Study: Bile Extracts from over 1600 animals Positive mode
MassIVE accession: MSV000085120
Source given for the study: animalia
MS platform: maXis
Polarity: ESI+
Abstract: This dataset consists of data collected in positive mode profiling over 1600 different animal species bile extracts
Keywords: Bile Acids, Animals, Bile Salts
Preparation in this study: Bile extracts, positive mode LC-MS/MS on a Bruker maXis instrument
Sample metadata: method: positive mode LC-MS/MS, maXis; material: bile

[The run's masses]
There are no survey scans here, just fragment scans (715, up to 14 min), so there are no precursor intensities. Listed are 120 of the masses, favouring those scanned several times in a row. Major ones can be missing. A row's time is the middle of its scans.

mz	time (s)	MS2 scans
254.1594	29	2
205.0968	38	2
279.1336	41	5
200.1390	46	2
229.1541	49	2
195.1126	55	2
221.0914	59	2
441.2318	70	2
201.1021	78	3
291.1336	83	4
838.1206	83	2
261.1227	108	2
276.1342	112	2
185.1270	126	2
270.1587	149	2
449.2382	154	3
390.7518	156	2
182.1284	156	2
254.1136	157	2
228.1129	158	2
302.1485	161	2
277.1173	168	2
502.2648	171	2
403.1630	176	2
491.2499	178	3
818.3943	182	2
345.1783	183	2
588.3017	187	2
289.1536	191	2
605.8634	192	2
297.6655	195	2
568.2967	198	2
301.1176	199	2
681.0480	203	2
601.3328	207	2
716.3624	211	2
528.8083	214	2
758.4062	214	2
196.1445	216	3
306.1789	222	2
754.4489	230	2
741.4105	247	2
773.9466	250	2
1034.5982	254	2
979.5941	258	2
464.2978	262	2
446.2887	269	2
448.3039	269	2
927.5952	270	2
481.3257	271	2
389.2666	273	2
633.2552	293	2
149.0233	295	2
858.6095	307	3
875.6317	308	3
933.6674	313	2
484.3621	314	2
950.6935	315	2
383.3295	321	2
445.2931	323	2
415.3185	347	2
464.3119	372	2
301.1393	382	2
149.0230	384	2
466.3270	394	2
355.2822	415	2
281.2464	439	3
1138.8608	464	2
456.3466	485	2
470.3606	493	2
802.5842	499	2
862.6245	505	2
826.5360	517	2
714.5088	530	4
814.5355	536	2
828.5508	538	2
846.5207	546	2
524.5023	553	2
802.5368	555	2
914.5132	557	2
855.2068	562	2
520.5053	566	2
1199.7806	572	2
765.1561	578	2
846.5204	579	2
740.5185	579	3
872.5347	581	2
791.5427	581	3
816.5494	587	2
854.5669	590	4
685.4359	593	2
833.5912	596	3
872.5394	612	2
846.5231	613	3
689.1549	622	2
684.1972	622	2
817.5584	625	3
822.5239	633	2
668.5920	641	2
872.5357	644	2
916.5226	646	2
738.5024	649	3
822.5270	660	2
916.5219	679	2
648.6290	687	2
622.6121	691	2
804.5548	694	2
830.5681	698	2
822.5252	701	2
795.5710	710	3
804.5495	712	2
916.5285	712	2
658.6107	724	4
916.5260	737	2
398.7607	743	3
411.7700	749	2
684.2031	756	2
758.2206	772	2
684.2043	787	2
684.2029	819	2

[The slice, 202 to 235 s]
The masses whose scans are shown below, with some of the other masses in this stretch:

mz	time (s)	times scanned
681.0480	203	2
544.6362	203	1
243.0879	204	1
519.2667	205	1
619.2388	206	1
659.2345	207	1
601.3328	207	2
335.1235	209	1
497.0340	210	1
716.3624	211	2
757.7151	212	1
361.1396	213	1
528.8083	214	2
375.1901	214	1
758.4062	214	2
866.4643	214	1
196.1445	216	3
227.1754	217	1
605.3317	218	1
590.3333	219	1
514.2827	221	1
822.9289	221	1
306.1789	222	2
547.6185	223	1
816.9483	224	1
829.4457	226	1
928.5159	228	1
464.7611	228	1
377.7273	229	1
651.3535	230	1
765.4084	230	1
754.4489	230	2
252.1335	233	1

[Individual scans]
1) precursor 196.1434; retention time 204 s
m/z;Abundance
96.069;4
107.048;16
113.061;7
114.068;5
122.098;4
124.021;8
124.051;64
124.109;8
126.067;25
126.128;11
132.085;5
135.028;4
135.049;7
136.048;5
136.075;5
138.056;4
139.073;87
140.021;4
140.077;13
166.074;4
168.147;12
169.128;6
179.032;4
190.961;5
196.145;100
Likely formula C10H17N3O ([M+H]+, ion C10H18N3O+). This scan alone may not settle the call. Estimated probability 0.76.
Peak assignments: 196.145 = precursor; 136.075 = C8H10NO+; 126.128 = C8H16N+; 126.067 = C5H8N3O+; 124.051 = C5H6N3O+; 107.048 = C7H7O+

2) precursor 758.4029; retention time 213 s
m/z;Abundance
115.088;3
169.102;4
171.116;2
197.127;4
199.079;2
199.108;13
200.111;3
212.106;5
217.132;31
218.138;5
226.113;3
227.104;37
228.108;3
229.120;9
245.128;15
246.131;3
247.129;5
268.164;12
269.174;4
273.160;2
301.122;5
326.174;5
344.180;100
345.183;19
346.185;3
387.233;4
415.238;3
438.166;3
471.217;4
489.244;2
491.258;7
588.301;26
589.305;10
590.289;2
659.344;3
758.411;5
Likely formula C37H55N7O10 ([M+H]+, ion C37H56N7O10+). Estimated probability 0.86. Class: Carboxylic acids and derivatives.
Structure candidates for C37H55N7O10 [M+H]+, most likely first: CC(NC(=O)C(N)C(C)C)C(=O)N1CCCC1C(=O)NC(Cc1ccccc1)C(=O)N1CCCC1C(=O)NC(CCC(=O)O)C(=O)NC(C(=O)O)C(C)C (in silico) 0.22; none of these 0.78
Peak assignments: 758.411 = precursor; 268.164 = C13H22N3O3+; 245.128 = C14H17N2O2+; 217.132 = C13H17N2O+; 212.106 = C14H14NO+; 199.108 = C9H15N2O3+; 169.102 = C13H13+

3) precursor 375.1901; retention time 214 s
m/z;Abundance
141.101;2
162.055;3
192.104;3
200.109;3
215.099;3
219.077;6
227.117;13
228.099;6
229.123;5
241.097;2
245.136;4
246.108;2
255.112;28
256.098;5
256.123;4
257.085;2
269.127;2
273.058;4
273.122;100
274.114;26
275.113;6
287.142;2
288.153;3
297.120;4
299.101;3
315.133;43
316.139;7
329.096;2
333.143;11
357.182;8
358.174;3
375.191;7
Ion formula C20H27N2O5+; adduct and structure open. Estimated probability 0.92.
Peak assignments: 375.191 = precursor; 357.182 = C20H25N2O4+; 333.143 = C17H21N2O5+; 315.133 = C17H19N2O4+; 297.120 = C17H17N2O3+; 273.122 = C15H17N2O3+; 255.112 = C15H15N2O2+; 229.123 = C15H17O2+; 227.117 = C14H15N2O+; 219.077 = C11H11N2O3+

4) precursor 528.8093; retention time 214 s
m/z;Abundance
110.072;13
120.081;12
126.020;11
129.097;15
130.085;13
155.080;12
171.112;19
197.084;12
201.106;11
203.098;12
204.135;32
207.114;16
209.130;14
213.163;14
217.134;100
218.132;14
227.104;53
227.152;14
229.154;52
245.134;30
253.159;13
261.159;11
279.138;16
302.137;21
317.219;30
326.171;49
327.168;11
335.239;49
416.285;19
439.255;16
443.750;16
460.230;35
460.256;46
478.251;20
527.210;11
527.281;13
By mass alone: 120.081 C8H10N+. No formula scored well. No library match.

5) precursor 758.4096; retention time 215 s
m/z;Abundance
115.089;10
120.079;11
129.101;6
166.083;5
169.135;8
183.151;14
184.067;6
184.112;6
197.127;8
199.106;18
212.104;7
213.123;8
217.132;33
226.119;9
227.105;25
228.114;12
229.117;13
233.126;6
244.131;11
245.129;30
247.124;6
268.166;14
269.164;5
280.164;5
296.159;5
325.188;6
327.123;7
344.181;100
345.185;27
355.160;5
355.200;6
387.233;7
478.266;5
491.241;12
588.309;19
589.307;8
Likely formula C37H55N7O10 ([M+H]+, ion C37H56N7O10+). Estimated probability 0.82. Class: Carboxylic acids and derivatives. This scan alone may not settle the call.
Structure candidates for C37H55N7O10 [M+H]+, most likely first: CC(NC(=O)C(N)C(C)C)C(=O)N1CCCC1C(=O)NC(Cc1ccccc1)C(=O)N1CCCC1C(=O)NC(CCC(=O)O)C(=O)NC(C(=O)O)C(C)C (in silico) 0.18; none of these 0.82
Peak assignments: 589.307 = C31H45N2O9+; 280.164 = C14H22N3O3+; 269.164 = C17H21N2O+; 247.124 = C17H15N2+; 245.129 = C14H17N2O2+; 227.105 = C15H15O2+; 226.119 = C10H16N3O3+; 217.132 = C13H17N2O+; 213.123 = C10H17N2O3+; 199.106 = C9H15N2O3+; 197.127 = C10H17N2O2+; 184.112 = C13H14N+; 129.101 = C6H13N2O+; 120.079 = C8H10N+

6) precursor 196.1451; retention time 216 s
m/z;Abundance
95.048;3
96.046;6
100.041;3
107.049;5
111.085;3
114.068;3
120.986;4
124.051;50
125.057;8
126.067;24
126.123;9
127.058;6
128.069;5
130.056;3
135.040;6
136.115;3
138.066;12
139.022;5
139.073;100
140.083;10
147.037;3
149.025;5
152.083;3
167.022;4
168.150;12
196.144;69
Likely formula C10H17N3O ([M+H]+, ion C10H18N3O+). Estimated probability 0.78.
Peak assignments: 196.144 = precursor; 168.150 = C9H18N3+; 140.083 = C6H10N3O+; 138.066 = C6H8N3O+; 124.051 = C5H6N3O+; 107.049 = C7H7O+

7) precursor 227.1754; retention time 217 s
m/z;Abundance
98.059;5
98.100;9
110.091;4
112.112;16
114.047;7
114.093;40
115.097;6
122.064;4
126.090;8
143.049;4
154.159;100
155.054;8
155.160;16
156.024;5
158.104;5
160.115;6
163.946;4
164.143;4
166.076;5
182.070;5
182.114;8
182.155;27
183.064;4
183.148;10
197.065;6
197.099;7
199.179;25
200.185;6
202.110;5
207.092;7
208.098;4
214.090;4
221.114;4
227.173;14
Ion formula probably C12H23N2O2+. This scan alone may not settle the call. Estimated probability 0.75.
Structure candidates for C12H22N2O2 [M+H]+, most likely first: Cyclo(L-leucyl-leucyl), CC(C)CC1NC(=O)C(CC(C)C)NC1=O 0.11; Cyclo-(Leu-Ile), CCC(C)C1N=C(O)C(CC(C)C)N=C1O 0.05; cyclo(L-isoleucyl-isoleucyl), CCC(C)C1NC(=O)C(C(C)CC)NC1=O 0.03; none of these 0.81
Peak assignments: 227.173 = precursor; 199.179 = C11H23N2O+; 183.148 = C10H19N2O+; 164.143 = C11H18N+; 154.159 = C10H20N+; 126.090 = C7H12NO+; 112.112 = C7H14N+; 98.059 = C5H8NO+

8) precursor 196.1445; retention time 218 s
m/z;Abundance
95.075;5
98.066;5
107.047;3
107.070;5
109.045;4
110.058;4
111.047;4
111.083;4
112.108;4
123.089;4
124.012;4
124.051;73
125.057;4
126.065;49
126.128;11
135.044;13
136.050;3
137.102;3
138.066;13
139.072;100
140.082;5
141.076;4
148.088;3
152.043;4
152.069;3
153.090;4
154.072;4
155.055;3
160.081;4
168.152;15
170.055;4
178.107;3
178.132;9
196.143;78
Likely formula C10H17N3O ([M+H]+, ion C10H18N3O+). Estimated probability 0.91.
Structure candidates for C10H17N3O [M+H]+, most likely first: CCCCCC=C1C(=O)NC(=N)N1C (in silico) 0.15; 4-[[methyl(pentyl)amino]methylidene]-1H-imidazol-5-one, CCCCCN(C)C=C1N=CNC1=O 0.06; 2-amino-4-methyl-5-(3-methylbutyl)-1H-pyrimidin-6-one, Cc1nc(N)[nH]c(=O)c1CCC(C)C 0.04; none of these 0.75
Peak assignments: 196.143 = precursor; 178.132 = C10H16N3+; 140.082 = C6H10N3O+; 138.066 = C6H8N3O+; 126.128 = C8H16N+; 126.065 = C5H8N3O+; 124.051 = C5H6N3O+; 110.058 = C6H8NO+

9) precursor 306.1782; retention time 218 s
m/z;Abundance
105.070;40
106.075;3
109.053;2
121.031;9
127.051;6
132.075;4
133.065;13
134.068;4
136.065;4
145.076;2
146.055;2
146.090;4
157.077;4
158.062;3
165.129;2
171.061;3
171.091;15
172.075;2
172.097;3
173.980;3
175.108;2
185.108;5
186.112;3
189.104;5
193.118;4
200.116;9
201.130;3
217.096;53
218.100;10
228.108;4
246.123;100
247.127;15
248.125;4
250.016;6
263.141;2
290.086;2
Likely formula C16H23N3O3 ([M+H]+, ion C16H24N3O3+). Estimated probability 0.88.
Peak assignments: 246.123 = C13H16N3O2+; 217.096 = C12H13N2O2+; 200.116 = C12H14N3+; 185.108 = C12H13N2+; 171.091 = C11H11N2+; 133.065 = C9H9O+; 132.075 = C4H10N3O2+; 127.051 = C5H7N2O2+; 105.070 = C8H9+

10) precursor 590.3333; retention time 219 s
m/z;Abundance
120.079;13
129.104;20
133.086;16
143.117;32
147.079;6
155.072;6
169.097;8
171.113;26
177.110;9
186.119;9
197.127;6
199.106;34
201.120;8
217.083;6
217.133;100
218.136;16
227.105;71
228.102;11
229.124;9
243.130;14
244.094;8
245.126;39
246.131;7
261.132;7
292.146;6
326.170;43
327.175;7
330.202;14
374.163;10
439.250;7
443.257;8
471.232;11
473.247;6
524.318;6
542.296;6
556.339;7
Likely formula C29H51NO9S ([M+H]+, ion C29H52NO9S+). Estimated probability 0.86. Class: Steroids and steroid derivatives. This scan alone may not settle the call.
Peak assignments: 443.257 = C27H39O3S+; 374.163 = C17H28NO6S+; 228.102 = C14H14NO2+; 227.105 = C15H15O2+; 147.079 = C10H11O+; 133.086 = C6H13O3+

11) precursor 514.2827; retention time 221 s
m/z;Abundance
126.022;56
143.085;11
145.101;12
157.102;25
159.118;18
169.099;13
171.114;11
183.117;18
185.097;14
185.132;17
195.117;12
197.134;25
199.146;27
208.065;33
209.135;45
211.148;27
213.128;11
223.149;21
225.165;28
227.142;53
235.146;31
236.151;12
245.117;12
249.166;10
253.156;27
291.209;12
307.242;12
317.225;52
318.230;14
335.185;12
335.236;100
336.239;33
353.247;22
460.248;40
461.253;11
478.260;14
[M+H]+ of C26H43NO7S; best candidate, uncertain: 7-oxo-taurodeoxycholate, CC(CCC(=O)NCCS(=O)(=O)O)C1CCC2C3C(=O)CC4CC(O)CCC4(C)C3CC(O)C12C. Estimated probability 0.52. Class: Steroids and steroid derivatives.
Structure candidates for C26H43NO7S [M+H]+, most likely first: 7-oxo-taurodeoxycholate, CC(CCC(=O)NCCS(=O)(=O)O)C1CCC2C3C(=O)CC4CC(O)CCC4(C)C3CC(O)C12C 0.52; none of these 0.48
Peak assignments: 478.260 = C26H40NO5S+; 460.248 = C26H38NO4S+; 335.236 = C24H31O+; 317.225 = C24H29+; 253.156 = C18H21O+; 249.166 = C16H25S+; 245.117 = C15H17O3+; 235.146 = C18H19+; 227.142 = C16H19O+; 211.148 = C16H19+; 209.135 = C13H21S+; 208.065 = C7H14NO4S+; 199.146 = C15H19+; 197.134 = C12H21S+; 195.117 = C15H15+; 185.132 = C14H17+; 183.117 = C14H15+; 169.099 = C13H13+; 159.118 = C9H19S+; 157.102 = C9H17S+; 145.101 = C11H13+; 143.085 = C11H11+; 126.022 = C2H8NO3S+

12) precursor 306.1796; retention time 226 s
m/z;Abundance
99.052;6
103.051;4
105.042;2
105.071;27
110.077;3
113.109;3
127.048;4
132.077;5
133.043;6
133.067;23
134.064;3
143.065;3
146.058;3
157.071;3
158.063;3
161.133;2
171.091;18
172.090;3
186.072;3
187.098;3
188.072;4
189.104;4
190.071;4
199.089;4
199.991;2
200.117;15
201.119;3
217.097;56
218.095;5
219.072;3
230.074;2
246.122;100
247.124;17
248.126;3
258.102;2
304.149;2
Likely formula C16H23N3O3 ([M+H]+, ion C16H24N3O3+). Estimated probability 0.88.
Peak assignments: 246.122 = C13H16N3O2+; 217.097 = C12H13N2O2+; 200.117 = C12H14N3+; 171.091 = C11H11N2+; 132.077 = C4H10N3O2+; 103.051 = C3H7N2O2+

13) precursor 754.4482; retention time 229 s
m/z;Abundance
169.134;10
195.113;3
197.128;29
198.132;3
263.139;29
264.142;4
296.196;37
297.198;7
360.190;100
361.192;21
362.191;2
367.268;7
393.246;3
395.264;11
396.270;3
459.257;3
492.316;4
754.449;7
Likely formula C39H59N7O8 ([M+H]+, ion C39H60N7O8+). Estimated probability 0.89. Class: Polypeptides.
Structure candidates for C39H59N7O8 [M+H]+, most likely first: CC(C)C(N)C(=O)N1CCCC1C(=O)NC(C(=O)NC(C(=O)N1CCCC1C(=O)N1CCCC1C(=O)NC(Cc1ccccc1)C(=O)O)C(C)C)C(C)C (in silico) 0.12; none of these 0.88
Peak assignments: 754.449 = precursor; 296.196 = C15H26N3O3+; 263.139 = C14H19N2O3+; 197.128 = C10H17N2O2+; 169.134 = C9H17N2O+

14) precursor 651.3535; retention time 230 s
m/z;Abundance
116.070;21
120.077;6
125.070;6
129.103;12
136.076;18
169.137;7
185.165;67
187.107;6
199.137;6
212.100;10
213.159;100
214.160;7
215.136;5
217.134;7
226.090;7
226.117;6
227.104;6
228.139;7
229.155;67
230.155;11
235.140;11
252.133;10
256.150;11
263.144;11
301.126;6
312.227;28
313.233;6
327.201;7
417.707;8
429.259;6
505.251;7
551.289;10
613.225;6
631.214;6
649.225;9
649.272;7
By mass alone: 129.103 C6H13N2O+, 116.070 C5H10NO2+. No formula scored well. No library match.

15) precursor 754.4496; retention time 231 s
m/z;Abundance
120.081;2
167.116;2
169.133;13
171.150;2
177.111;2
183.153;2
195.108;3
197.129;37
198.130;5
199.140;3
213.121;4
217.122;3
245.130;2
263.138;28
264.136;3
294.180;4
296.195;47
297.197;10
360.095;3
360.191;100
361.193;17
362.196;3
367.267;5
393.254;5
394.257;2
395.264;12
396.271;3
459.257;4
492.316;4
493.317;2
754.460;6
Likely formula C39H59N7O8 ([M+H]+, ion C39H60N7O8+). Estimated probability 0.88. Class: Polypeptides.
Structure candidates for C39H59N7O8 [M+H]+, most likely first: CC(C)C(N)C(=O)N1CCCC1C(=O)NC(C(=O)NC(C(=O)N1CCCC1C(=O)N1CCCC1C(=O)NC(Cc1ccccc1)C(=O)O)C(C)C)C(C)C (in silico) 0.12; none of these 0.88
Peak assignments: 296.195 = C15H26N3O3+; 263.138 = C14H19N2O3+; 197.129 = C10H17N2O2+; 169.133 = C9H17N2O+

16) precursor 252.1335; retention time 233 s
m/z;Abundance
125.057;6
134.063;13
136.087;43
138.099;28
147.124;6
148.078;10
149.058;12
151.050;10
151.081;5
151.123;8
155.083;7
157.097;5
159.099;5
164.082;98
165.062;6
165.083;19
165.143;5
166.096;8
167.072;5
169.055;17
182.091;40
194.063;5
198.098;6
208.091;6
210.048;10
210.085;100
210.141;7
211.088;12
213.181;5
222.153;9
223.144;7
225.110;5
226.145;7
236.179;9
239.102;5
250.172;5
Ion formula probably C12H18N3O3+. Estimated probability 0.54.
Peak assignments: 210.085 = C9H12N3O3+; 182.091 = C8H12N3O2+; 166.096 = C8H12N3O+; 164.082 = C8H10N3O+; 157.097 = C7H13N2O2+; 151.123 = C9H15N2+; 151.050 = C7H7N2O2+; 149.058 = C9H9O2+; 136.087 = C7H10N3+

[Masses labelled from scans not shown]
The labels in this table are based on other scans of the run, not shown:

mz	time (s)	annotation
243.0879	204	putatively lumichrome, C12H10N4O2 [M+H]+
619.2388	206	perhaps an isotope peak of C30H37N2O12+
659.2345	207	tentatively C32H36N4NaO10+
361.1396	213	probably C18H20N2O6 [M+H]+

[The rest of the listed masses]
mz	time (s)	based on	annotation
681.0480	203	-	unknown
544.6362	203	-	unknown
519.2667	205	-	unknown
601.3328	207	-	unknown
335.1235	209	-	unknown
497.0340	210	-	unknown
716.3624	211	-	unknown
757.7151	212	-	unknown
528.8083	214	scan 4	unknown
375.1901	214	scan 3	C20H27N2O5+
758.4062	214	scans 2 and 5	probably C37H55N7O10 [M+H]+
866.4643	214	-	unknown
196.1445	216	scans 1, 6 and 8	probably C10H17N3O [M+H]+
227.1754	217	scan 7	tentatively C12H23N2O2+
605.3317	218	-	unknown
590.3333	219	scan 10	probably C29H51NO9S [M+H]+
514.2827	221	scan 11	tentatively 7-oxo-taurodeoxycholate, C26H43NO7S [M+H]+
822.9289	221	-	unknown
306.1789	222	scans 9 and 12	probably C16H23N3O3 [M+H]+
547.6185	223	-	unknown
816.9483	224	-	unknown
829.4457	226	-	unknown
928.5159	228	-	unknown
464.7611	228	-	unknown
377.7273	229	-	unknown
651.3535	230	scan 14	unknown
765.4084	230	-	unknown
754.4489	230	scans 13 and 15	probably C39H59N7O8 [M+H]+
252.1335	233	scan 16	tentatively C12H18N3O3+